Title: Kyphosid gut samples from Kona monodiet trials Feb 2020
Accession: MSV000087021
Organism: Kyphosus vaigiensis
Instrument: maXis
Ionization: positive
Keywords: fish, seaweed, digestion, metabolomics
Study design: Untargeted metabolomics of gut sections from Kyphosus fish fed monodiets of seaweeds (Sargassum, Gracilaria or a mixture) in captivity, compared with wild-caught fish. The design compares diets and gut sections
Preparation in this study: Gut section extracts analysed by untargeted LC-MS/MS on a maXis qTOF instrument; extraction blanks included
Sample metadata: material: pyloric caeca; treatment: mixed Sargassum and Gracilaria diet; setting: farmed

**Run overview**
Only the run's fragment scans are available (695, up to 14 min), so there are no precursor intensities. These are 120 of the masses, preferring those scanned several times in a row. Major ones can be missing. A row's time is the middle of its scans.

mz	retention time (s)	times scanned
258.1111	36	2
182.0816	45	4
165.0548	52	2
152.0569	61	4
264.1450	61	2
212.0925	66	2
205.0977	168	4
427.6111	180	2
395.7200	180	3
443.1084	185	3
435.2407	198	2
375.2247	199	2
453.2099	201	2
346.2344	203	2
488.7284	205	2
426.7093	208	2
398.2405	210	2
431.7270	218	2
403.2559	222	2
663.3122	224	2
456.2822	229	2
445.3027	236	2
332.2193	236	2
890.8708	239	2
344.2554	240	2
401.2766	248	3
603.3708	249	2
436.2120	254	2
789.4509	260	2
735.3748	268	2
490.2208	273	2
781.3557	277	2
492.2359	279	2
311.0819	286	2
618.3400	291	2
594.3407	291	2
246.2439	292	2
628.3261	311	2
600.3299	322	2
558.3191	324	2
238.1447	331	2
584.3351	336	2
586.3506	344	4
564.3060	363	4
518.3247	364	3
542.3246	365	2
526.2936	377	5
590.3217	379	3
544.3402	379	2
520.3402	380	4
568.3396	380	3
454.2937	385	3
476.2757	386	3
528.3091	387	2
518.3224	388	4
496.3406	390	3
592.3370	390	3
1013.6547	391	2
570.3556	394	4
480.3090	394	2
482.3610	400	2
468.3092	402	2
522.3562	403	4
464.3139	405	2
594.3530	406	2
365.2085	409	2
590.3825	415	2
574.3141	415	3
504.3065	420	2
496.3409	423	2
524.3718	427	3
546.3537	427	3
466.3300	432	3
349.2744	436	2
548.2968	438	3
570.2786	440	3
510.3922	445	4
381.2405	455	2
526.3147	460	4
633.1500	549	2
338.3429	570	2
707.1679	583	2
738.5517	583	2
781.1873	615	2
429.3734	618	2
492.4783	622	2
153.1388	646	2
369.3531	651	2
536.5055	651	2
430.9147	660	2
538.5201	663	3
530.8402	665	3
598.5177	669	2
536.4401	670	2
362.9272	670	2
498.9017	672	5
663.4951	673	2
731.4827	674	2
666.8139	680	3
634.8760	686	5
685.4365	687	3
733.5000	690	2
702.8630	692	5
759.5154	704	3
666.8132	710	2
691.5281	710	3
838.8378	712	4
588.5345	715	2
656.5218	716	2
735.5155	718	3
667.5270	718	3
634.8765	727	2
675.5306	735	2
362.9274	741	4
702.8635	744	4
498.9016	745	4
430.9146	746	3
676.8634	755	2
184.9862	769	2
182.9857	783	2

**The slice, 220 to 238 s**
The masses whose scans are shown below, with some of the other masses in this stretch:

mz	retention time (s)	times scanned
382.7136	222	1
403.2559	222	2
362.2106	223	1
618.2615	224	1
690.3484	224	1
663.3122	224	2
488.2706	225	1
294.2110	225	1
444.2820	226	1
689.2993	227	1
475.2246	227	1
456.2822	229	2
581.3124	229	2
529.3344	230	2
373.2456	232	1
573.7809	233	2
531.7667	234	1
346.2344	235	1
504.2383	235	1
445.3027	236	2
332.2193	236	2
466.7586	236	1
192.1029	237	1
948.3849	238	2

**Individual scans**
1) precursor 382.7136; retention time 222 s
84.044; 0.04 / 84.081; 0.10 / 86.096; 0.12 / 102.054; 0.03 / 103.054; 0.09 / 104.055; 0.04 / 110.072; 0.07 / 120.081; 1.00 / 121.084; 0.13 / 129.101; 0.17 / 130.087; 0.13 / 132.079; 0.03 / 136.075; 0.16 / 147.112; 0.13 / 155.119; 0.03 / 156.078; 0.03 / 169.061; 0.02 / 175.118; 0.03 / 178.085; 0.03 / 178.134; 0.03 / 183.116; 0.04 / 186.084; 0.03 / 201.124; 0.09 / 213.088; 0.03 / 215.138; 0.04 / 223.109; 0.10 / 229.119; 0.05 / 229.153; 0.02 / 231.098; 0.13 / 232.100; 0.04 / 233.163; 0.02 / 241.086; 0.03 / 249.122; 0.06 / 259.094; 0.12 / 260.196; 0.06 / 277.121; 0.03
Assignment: Small ions: 147.112 C6H15N2O2+, 136.075 C8H10NO+, 120.081 C8H10N+, 103.054 C8H7+, 86.096 C5H12N+, 84.081 C5H10N+. Commonly read as 136.075 (tyrosine immonium), 120.081 (phenylalanine immonium), though other structures fit. No formula scored well. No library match.

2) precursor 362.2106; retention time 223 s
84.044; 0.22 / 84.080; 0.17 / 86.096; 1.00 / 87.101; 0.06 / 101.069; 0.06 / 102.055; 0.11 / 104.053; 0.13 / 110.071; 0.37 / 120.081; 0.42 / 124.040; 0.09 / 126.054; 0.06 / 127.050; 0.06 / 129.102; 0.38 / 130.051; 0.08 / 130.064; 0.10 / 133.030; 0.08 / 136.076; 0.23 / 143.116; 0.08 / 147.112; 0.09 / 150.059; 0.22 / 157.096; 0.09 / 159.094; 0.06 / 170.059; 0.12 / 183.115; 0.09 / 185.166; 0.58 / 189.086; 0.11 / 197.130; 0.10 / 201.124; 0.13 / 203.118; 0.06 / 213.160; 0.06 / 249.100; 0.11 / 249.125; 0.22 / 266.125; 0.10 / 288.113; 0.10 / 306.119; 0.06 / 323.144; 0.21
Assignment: Small ions: 147.112 C6H15N2O2+, 136.076 C8H10NO+, 130.064 C9H8N+, 129.102 C6H13N2O+, 120.081 C8H10N+, 110.071 C5H8N3+, 102.055 C4H8NO2+, 86.096 C5H12N+, 84.080 C5H10N+, 84.044 C4H6NO+. Commonly read as 136.076 (tyrosine immonium), 120.081 (phenylalanine immonium), 110.071 (histidine immonium), though other structures fit. No formula scored well. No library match.

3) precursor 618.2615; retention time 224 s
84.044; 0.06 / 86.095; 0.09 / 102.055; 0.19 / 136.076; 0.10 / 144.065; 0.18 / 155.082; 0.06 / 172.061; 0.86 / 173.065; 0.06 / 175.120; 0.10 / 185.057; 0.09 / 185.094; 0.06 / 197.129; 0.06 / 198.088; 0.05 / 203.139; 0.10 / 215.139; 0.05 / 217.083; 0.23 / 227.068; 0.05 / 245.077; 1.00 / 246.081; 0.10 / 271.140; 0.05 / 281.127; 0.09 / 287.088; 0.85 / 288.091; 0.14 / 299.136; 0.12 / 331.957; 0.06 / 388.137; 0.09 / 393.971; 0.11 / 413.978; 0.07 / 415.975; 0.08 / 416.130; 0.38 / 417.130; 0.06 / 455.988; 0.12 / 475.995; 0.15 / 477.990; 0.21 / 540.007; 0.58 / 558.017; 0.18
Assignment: Small ions: 144.065 C6H10NO3+, 136.076 C8H10NO+, 102.055 C4H8NO2+, 84.044 C4H6NO+. No formula scored well. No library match.

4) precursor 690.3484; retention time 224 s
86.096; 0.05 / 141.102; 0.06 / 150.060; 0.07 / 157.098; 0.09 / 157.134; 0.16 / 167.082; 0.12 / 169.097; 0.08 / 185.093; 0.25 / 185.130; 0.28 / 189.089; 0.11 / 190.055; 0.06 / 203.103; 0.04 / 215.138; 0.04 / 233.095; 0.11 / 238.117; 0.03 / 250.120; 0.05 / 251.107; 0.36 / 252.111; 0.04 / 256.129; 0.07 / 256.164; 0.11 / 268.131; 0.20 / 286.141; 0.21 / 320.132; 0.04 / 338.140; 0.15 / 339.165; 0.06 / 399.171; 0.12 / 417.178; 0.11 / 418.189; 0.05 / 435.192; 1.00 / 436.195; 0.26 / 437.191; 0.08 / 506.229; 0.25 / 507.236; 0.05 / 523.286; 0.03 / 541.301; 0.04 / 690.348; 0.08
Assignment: Small ions: 169.097 C8H13N2O2+, 157.134 C8H17N2O+. No formula scored well. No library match.

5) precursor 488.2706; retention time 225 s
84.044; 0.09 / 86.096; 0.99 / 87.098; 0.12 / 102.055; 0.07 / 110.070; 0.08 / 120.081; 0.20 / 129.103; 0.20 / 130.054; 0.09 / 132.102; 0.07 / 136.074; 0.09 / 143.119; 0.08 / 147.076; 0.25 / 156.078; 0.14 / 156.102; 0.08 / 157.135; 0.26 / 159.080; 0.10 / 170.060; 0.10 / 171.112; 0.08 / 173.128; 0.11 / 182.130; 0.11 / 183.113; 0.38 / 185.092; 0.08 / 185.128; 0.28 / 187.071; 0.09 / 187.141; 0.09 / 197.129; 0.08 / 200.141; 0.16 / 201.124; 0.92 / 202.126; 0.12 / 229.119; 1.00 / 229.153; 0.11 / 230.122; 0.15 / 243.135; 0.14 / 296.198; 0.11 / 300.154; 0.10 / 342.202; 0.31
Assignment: Ion formula probably C21H38N5O8+.
Peak formulas, by exact mass: 342.202 C16H28N3O5+; 300.154 C13H22N3O5+; 243.135 C14H17N3O+•; 229.153 C11H21N2O3+; 201.124 C9H17N2O3+; 197.129 C10H17N2O2+; 187.071 C7H11N2O4+; 185.128 C9H17N2O2+; 185.092 C8H13N2O3+; 183.113 C9H15N2O2+; 173.128 C8H17N2O2+; 171.112 C8H15N2O2+; 170.060 C11H8NO+; 159.080 C11H11O+; 156.102 C8H14NO2+; 147.076 C5H11N2O3+; 132.102 C6H14NO2+; 129.103 C6H13N2O+; 120.081 C8H10N+; 110.070 C5H8N3+; 102.055 C4H8NO2+; 86.096 C5H12N+; 84.044 C4H6NO+

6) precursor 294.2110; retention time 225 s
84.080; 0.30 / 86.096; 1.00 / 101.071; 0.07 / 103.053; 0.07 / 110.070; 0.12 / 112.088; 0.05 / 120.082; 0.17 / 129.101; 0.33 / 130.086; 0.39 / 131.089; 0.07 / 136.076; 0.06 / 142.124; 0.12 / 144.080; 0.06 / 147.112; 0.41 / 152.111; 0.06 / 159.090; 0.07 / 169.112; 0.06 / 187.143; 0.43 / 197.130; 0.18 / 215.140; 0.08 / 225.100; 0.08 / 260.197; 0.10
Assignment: Small ions: 86.096 C5H12N+, 84.080 C5H10N+. Commonly read as 86.096 (leucine or isoleucine immonium), 84.080 (lysine or pipecolate immonium), though other structures fit. No formula scored well. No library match.

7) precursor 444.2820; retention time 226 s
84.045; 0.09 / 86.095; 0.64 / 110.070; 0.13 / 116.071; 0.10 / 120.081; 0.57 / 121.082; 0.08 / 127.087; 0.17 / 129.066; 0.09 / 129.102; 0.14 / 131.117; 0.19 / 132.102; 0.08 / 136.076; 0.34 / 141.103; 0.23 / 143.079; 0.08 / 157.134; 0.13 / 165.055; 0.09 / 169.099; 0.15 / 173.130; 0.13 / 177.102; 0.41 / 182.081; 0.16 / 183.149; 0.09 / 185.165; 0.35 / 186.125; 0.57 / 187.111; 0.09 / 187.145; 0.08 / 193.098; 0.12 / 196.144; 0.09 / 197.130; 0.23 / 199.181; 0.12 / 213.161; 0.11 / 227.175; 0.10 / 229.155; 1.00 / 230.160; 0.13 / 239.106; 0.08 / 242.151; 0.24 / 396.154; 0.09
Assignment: Ion formula probably C20H38N5O6+. Another ion of the same compound would help confirm this.
Peak formulas, by exact mass: 239.106 C16H15O2+; 229.155 C11H21N2O3+; 227.175 C12H23N2O2+; 199.181 C11H23N2O+; 196.144 C10H18N3O+; 193.098 C10H13N2O2+; 187.111 C13H15O+; 185.165 C10H21N2O+; 183.149 C10H19N2O+; 182.081 C9H12NO3+; 177.102 C10H13N2O+; 165.055 C9H9O3+; 157.134 C8H17N2O+; 136.076 C8H10NO+; 132.102 C6H14NO2+; 131.117 C6H15N2O+; 129.102 C6H13N2O+; 129.066 C5H9N2O2+; 127.087 C6H11N2O+; 120.081 C8H10N+; 116.071 C5H10NO2+; 110.070 C5H8N3+; 86.095 C5H12N+; 84.045 C4H6NO+

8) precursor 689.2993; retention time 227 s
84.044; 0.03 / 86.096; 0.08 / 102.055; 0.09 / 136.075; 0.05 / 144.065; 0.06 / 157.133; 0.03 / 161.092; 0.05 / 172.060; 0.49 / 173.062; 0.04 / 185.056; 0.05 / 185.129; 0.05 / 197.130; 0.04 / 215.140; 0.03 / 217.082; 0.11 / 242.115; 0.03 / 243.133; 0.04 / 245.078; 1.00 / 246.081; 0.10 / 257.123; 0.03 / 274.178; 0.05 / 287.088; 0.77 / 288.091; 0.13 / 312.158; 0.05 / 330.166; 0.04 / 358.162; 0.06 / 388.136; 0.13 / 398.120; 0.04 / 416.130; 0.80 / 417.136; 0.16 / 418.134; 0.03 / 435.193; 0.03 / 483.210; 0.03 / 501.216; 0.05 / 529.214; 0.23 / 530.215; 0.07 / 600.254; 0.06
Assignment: Likely formula C28H44N6O14 ([M+H]+, ion C28H45N6O14+).
Peak formulas, by exact mass: 312.158 C19H22NO3+; 274.178 C17H24NO2+; 245.078 C10H9N6O2+; 243.133 C11H19N2O4+; 161.092 C6H13N2O3+; 144.065 C6H10NO3+; 136.075 C8H10NO+; 102.055 C4H8NO2+; 86.096 C5H12N+

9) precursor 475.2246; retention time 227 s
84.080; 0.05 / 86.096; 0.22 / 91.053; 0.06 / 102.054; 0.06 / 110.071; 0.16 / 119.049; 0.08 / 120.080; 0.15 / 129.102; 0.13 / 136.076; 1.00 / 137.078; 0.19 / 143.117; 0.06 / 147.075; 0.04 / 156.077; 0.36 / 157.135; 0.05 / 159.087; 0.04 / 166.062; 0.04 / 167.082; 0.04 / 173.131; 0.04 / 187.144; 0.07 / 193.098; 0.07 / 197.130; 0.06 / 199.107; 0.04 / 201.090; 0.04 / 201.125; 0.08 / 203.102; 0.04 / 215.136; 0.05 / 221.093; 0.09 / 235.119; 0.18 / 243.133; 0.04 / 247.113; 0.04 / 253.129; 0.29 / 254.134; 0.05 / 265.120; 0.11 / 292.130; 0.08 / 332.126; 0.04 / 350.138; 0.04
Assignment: Small ions: 136.076 C8H10NO+, 129.102 C6H13N2O+, 120.080 C8H10N+, 110.071 C5H8N3+, 102.054 C4H8NO2+, 86.096 C5H12N+, 84.080 C5H10N+. Commonly read as 136.076 (tyrosine immonium), 110.071 (histidine immonium), 86.096 (leucine or isoleucine immonium), though other structures fit. No formula scored well. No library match.

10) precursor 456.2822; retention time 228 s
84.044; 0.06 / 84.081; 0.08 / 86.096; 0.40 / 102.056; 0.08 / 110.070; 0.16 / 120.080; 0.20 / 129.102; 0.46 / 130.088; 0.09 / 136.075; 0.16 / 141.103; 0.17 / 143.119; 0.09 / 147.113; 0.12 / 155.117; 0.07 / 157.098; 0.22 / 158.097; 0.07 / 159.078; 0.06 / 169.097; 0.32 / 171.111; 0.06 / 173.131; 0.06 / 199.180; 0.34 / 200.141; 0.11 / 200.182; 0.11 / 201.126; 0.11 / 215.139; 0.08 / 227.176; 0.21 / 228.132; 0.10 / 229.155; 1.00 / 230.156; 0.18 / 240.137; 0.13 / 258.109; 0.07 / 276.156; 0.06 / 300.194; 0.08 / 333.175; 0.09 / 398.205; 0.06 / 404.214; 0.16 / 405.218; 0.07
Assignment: Likely formula C21H37N5O6 ([M+H]+, ion C21H38N5O6+). A better scan would help confirm this.
Peak formulas, by exact mass: 333.175 C13H25N4O6+; 300.194 C19H26NO2+; 276.156 C11H22N3O5+; 240.137 C16H18NO+; 227.176 C12H23N2O2+; 215.139 C10H19N2O3+; 201.126 C12H15N3+•; 199.180 C11H23N2O+; 169.097 C8H13N2O2+; 158.097 C11H12N+; 155.117 C8H15N2O+; 147.113 C6H15N2O2+; 136.075 C8H10NO+; 129.102 C6H13N2O+; 120.080 C8H10N+; 110.070 C5H8N3+; 86.096 C5H12N+; 84.081 C5H10N+; 84.044 C4H6NO+
Candidates for C21H37N5O6 [M+H]+, with the chance of each: CC(C)CC(NC(=O)C(N)CC(N)=O)C(=O)NC(CC(C)C)C(=O)N1CCCC1C(=O)O (in silico) 0.05; CCC(C)C(NC(=O)C(N)CC(N)=O)C(=O)NC(CC(C)C)C(=O)N1CCCC1C(=O)O (in silico) 0.04; CCC(C)C(NC(=O)C(CC(C)C)NC(=O)C(N)CC(N)=O)C(=O)N1CCCC1C(=O)O (in silico) 0.03; other 0.88

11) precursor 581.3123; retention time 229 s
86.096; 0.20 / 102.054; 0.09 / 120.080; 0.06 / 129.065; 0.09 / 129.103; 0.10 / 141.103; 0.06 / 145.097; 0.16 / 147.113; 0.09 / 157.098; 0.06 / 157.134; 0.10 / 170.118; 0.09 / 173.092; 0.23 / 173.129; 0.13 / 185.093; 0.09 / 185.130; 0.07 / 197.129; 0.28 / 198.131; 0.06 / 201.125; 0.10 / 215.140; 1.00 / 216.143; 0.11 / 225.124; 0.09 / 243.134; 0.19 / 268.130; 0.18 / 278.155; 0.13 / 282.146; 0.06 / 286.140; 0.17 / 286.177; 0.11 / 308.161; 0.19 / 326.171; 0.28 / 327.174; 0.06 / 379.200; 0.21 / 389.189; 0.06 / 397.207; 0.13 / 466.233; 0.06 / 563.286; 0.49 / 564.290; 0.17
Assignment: Small ions: 170.118 C9H16NO2+, 157.134 C8H17N2O+, 147.113 C6H15N2O2+, 141.103 C7H13N2O+, 129.103 C6H13N2O+, 129.065 C5H9N2O2+, 120.080 C8H10N+, 102.054 C4H8NO2+, 86.096 C5H12N+. Commonly read as 86.096 (leucine or isoleucine immonium), though other structures fit. No formula scored well. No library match.

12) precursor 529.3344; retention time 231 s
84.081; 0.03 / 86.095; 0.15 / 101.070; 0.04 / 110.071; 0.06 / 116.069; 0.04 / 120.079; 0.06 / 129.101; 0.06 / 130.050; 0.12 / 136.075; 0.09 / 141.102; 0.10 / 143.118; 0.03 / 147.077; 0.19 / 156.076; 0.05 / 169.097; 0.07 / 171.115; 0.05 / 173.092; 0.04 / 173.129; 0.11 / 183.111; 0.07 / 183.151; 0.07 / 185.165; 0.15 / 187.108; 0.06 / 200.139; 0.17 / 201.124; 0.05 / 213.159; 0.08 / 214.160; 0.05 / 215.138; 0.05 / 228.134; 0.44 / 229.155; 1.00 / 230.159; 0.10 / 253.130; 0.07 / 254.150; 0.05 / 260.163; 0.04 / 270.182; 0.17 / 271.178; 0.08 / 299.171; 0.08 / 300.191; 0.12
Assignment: Likely formula C24H44N6O7 ([M+H]+, ion C24H45N6O7+). A better scan would help confirm this.
Peak formulas, by exact mass: 300.191 C14H26N3O4+; 299.171 C13H23N4O4+; 260.163 C16H22NO2+; 254.150 C12H20N3O3+; 253.130 C11H17N4O3+; 229.155 C11H21N2O3+; 228.134 C10H18N3O3+; 215.138 C10H19N2O3+; 213.159 C11H21N2O2+; 201.124 C9H17N2O3+; 200.139 C9H18N3O2+; 187.108 C8H15N2O3+; 185.165 C10H21N2O+; 173.129 C8H17N2O2+; 169.097 C8H13N2O2+; 156.076 C6H10N3O2+; 147.077 C5H11N2O3+; 141.102 C7H13N2O+; 136.075 C8H10NO+; 130.050 C5H8NO3+; 129.101 C6H13N2O+; 110.071 C5H8N3+; 86.095 C5H12N+

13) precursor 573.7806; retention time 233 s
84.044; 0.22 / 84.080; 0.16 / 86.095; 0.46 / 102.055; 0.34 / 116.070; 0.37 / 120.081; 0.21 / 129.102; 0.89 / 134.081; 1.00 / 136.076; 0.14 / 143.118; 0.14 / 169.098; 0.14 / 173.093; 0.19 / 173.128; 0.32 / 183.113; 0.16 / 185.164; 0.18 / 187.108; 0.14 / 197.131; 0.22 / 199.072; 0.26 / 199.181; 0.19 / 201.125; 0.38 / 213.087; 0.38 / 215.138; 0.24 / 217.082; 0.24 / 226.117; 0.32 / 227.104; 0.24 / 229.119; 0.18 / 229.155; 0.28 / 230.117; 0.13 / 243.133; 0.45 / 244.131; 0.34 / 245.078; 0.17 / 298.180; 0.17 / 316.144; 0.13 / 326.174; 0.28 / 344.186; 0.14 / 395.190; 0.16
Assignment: Small ions: 143.118 C7H15N2O+, 136.076 C8H10NO+, 134.081 C5H12NO3+, 129.102 C6H13N2O+, 120.081 C8H10N+, 116.070 C5H10NO2+, 102.055 C4H8NO2+, 84.080 C5H10N+, 84.044 C4H6NO+. Commonly read as 120.081 (phenylalanine immonium), 84.080 (lysine or pipecolate immonium), 84.044 (glutamate or glutamine fragment), though other structures fit. No formula scored well. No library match.

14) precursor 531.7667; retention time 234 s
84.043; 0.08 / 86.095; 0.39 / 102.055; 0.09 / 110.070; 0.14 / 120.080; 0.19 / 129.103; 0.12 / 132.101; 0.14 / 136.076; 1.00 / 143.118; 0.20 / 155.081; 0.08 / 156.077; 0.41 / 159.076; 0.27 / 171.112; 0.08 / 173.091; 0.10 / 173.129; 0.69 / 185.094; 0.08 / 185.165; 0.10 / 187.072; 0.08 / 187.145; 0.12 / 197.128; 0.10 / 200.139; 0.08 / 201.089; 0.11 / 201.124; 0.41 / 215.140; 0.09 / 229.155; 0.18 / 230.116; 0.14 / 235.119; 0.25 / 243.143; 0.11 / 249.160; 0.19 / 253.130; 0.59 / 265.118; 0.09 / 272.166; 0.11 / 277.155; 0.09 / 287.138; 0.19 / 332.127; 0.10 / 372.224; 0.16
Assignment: Small ions: 173.091 C7H13N2O3+, 159.076 C6H11N2O3+, 155.081 C7H11N2O2+, 143.118 C7H15N2O+, 136.076 C8H10NO+, 129.103 C6H13N2O+, 120.080 C8H10N+, 110.070 C5H8N3+, 102.055 C4H8NO2+. Commonly read as 136.076 (tyrosine immonium), 120.080 (phenylalanine immonium), though other structures fit. No formula scored well. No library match.

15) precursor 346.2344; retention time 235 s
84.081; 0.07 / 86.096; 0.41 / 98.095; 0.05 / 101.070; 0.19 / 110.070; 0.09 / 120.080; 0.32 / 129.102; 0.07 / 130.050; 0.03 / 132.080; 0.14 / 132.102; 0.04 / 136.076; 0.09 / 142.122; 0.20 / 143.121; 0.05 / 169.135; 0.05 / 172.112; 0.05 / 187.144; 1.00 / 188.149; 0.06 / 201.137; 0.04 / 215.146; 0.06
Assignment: Likely formula C16H31N3O5 ([M+H]+, ion C16H32N3O5+). Class: Polypeptides.
Peak formulas, by exact mass: 187.144 C9H19N2O2+; 172.112 C12H14N+; 142.122 C8H16NO+; 136.076 C8H10NO+; 132.080 C9H10N+; 129.102 C6H13N2O+; 120.080 C8H10N+; 110.070 C5H8N3+; 101.070 C4H9N2O+; 98.095 C6H12N+; 86.096 C5H12N+; 84.081 C5H10N+
Candidates for C16H31N3O5 [M+H]+, with the chance of each: Thr-Ile-Leu, CCC(C)C(NC(=O)C(N)C(C)O)C(=O)NC(CC(C)C)C(=O)O 0.10; Thr-Ile-Ile, CCC(C)C(NC(=O)C(NC(=O)C(N)C(C)O)C(C)CC)C(=O)O 0.08; Thr-Leu-Ile, CCC(C)C(NC(=O)C(CC(C)C)NC(=O)C(N)C(C)O)C(=O)O 0.05; Thr-Leu-Leu, CC(C)CC(NC(=O)C(CC(C)C)NC(=O)C(N)C(C)O)C(=O)O 0.04; other 0.73

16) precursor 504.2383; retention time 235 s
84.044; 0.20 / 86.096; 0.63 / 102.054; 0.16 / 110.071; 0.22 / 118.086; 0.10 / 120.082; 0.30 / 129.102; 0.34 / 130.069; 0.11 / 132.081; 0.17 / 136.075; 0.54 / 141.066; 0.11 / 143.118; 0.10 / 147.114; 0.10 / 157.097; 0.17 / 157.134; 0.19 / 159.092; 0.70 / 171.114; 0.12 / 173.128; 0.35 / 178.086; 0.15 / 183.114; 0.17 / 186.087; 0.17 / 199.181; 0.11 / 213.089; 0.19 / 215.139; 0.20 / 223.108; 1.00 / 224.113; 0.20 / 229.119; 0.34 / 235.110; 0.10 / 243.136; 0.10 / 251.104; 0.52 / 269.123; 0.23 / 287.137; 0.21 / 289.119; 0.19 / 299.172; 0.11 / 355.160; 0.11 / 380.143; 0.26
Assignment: Small ions: 173.128 C8H17N2O2+, 157.097 C7H13N2O2+, 143.118 C7H15N2O+, 141.066 C6H9N2O2+, 132.081 C9H10N+, 129.102 C6H13N2O+, 118.086 C5H12NO2+, 110.071 C5H8N3+, 102.054 C4H8NO2+, 86.096 C5H12N+, 84.044 C4H6NO+. Commonly read as 110.071 (histidine immonium), 86.096 (leucine or isoleucine immonium), 84.044 (glutamate or glutamine fragment), though other structures fit. No formula scored well. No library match.

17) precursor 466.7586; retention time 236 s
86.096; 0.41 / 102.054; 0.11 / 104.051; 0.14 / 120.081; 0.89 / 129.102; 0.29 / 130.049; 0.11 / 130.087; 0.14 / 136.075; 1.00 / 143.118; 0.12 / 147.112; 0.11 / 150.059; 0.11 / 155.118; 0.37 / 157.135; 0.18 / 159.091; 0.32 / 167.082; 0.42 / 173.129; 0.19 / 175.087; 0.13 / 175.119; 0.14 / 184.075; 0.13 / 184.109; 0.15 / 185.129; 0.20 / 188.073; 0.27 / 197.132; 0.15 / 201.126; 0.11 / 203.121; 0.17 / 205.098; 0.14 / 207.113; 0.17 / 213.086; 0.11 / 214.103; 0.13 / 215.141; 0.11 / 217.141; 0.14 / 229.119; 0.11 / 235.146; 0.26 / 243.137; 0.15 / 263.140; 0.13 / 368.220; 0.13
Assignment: Small ions: 159.091 C10H11N2+, 155.118 C8H15N2O+, 147.112 C6H15N2O2+, 143.118 C7H15N2O+, 136.075 C8H10NO+, 129.102 C6H13N2O+, 120.081 C8H10N+, 86.096 C5H12N+. Commonly read as 159.091 (tryptophan immonium), 136.075 (tyrosine immonium), 120.081 (phenylalanine immonium), though other structures fit. No formula scored well. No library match.

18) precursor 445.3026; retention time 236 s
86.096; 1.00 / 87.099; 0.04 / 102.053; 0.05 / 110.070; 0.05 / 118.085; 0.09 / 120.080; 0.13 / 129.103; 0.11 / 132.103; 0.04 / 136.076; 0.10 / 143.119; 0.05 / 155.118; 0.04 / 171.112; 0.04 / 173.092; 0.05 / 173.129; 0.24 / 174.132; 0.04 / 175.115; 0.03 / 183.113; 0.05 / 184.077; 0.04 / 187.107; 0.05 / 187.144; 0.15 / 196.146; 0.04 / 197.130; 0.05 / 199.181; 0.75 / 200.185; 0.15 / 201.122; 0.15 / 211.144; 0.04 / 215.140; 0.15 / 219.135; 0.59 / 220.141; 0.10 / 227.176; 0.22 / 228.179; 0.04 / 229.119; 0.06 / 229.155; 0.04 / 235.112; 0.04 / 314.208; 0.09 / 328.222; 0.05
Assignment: Likely formula C21H40N4O6 ([M+H]+, ion C21H41N4O6+).

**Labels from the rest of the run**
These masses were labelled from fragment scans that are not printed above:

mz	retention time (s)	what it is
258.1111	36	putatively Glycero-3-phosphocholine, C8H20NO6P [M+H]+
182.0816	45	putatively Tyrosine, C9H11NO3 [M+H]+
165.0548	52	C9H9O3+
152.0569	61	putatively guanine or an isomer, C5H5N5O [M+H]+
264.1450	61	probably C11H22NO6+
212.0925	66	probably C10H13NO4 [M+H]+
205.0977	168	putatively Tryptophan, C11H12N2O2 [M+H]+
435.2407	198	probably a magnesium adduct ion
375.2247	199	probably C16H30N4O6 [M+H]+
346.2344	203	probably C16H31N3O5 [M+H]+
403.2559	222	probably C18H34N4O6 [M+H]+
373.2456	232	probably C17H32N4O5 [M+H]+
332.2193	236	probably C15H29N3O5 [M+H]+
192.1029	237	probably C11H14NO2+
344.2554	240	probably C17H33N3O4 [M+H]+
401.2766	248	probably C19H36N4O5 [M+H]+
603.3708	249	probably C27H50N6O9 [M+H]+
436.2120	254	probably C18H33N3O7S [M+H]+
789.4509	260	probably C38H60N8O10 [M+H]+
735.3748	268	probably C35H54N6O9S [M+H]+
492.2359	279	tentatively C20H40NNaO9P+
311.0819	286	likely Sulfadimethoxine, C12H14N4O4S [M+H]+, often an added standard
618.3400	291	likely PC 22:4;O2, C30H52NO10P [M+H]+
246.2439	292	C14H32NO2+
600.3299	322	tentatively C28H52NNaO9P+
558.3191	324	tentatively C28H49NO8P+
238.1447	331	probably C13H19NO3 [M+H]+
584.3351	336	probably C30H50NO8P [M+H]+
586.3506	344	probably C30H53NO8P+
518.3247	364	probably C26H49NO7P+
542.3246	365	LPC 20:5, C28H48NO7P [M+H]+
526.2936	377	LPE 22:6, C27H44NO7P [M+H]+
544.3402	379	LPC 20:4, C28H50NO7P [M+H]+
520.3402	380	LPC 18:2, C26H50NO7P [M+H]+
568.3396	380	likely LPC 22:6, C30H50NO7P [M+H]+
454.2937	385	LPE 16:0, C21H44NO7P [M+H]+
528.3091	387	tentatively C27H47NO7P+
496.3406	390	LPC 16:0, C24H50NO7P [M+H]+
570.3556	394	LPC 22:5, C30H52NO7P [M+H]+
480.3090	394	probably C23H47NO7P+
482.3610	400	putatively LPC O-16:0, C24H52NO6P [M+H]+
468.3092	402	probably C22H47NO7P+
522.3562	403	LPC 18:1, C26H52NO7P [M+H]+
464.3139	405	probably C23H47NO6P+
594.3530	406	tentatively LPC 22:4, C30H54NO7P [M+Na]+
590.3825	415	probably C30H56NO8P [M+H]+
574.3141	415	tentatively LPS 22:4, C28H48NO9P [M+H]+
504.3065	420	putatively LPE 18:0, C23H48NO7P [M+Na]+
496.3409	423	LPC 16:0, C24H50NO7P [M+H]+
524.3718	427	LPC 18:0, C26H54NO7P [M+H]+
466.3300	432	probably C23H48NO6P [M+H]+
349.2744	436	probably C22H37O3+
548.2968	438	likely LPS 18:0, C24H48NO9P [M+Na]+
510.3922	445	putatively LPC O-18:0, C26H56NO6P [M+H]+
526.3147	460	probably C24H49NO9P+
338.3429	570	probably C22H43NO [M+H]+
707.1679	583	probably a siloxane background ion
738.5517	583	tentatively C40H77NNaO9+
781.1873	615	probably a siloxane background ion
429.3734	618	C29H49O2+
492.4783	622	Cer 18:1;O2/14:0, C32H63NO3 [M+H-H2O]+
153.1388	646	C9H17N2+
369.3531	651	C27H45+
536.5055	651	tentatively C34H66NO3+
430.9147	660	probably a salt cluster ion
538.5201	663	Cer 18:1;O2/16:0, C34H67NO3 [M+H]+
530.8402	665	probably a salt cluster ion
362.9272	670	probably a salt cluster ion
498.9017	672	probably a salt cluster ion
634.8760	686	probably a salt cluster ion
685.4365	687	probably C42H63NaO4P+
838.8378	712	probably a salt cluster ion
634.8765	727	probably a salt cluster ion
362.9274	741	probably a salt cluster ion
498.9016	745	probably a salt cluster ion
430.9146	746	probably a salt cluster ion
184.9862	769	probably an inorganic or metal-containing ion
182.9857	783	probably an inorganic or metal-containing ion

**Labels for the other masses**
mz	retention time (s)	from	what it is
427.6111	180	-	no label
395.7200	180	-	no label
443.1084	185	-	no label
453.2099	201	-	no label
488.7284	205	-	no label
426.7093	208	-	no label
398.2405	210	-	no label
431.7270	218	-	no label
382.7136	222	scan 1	no label
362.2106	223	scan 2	no label
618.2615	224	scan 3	no label
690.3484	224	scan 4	no label
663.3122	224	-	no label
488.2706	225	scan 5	tentatively C21H38N5O8+
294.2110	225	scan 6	no label
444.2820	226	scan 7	tentatively C20H38N5O6+
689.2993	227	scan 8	probably C28H44N6O14 [M+H]+
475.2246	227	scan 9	no label
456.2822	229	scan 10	probably C21H37N5O6 [M+H]+
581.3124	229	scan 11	no label
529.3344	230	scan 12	probably C24H44N6O7 [M+H]+
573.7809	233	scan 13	no label
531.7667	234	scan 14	no label
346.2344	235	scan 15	probably C16H31N3O5 [M+H]+
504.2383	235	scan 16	no label
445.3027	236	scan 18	probably C21H40N4O6 [M+H]+
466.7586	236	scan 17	no label
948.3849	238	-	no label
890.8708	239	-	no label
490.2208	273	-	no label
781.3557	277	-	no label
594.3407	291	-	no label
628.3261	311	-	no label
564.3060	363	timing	probably [M+Na]+ of the molecule that gives 542.3246 (LPC 20:5)
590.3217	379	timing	probably [M+Na]+ of the molecule that gives 568.3396 (likely LPC 22:6)
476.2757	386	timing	probably [M+Na]+ of the molecule that gives 454.2937 (LPE 16:0)
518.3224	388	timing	probably [M+Na]+ of the molecule that gives 496.3406 (LPC 16:0)
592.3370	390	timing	probably [M+Na]+ of the molecule that gives 570.3556 (LPC 22:5)
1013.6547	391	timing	probably [2M+Na]+ of the molecule that gives 496.3406 (LPC 16:0)
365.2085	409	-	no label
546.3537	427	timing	probably [M+Na]+ of the molecule that gives 524.3718 (LPC 18:0)
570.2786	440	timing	probably [M+2Na-H]+ of the molecule that gives 548.2968 (likely LPS 18:0)
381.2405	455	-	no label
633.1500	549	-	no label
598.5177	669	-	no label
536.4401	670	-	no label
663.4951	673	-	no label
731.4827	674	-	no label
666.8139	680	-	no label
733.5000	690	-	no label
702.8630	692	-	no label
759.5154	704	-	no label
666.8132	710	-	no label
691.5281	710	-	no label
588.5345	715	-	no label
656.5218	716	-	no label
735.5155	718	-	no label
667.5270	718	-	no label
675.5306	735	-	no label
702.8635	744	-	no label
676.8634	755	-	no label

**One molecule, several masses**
- At 365 s, 2 masses probably come from one molecule, LPC 20:5 (C28H48NO7P): 542.3246 [M+H]+ and 564.3060 [M+Na]+.
- At 380 s, 2 masses probably come from one molecule, likely LPC 22:6 (C30H50NO7P): 568.3396 [M+H]+ and 590.3217 [M+Na]+.
- At 385 s, 2 masses probably come from one molecule, LPE 16:0 (C21H44NO7P): 454.2937 [M+H]+ and 476.2757 [M+Na]+.
- At 390 s, 3 masses probably come from one molecule, LPC 16:0 (C24H50NO7P): 496.3406 [M+H]+, 518.3224 [M+Na]+ and 1013.6547 [2M+Na]+.
- At 394 s, 2 masses probably come from one molecule, LPC 22:5 (C30H52NO7P): 570.3556 [M+H]+ and 592.3370 [M+Na]+.
- At 427 s, 2 masses probably come from one molecule, LPC 18:0 (C26H54NO7P): 524.3718 [M+H]+ and 546.3537 [M+Na]+.
- At 438 s, 2 masses probably come from one molecule, likely LPS 18:0 (C24H48NO9P): 548.2968 [M+Na]+ and 570.2786 [M+2Na-H]+.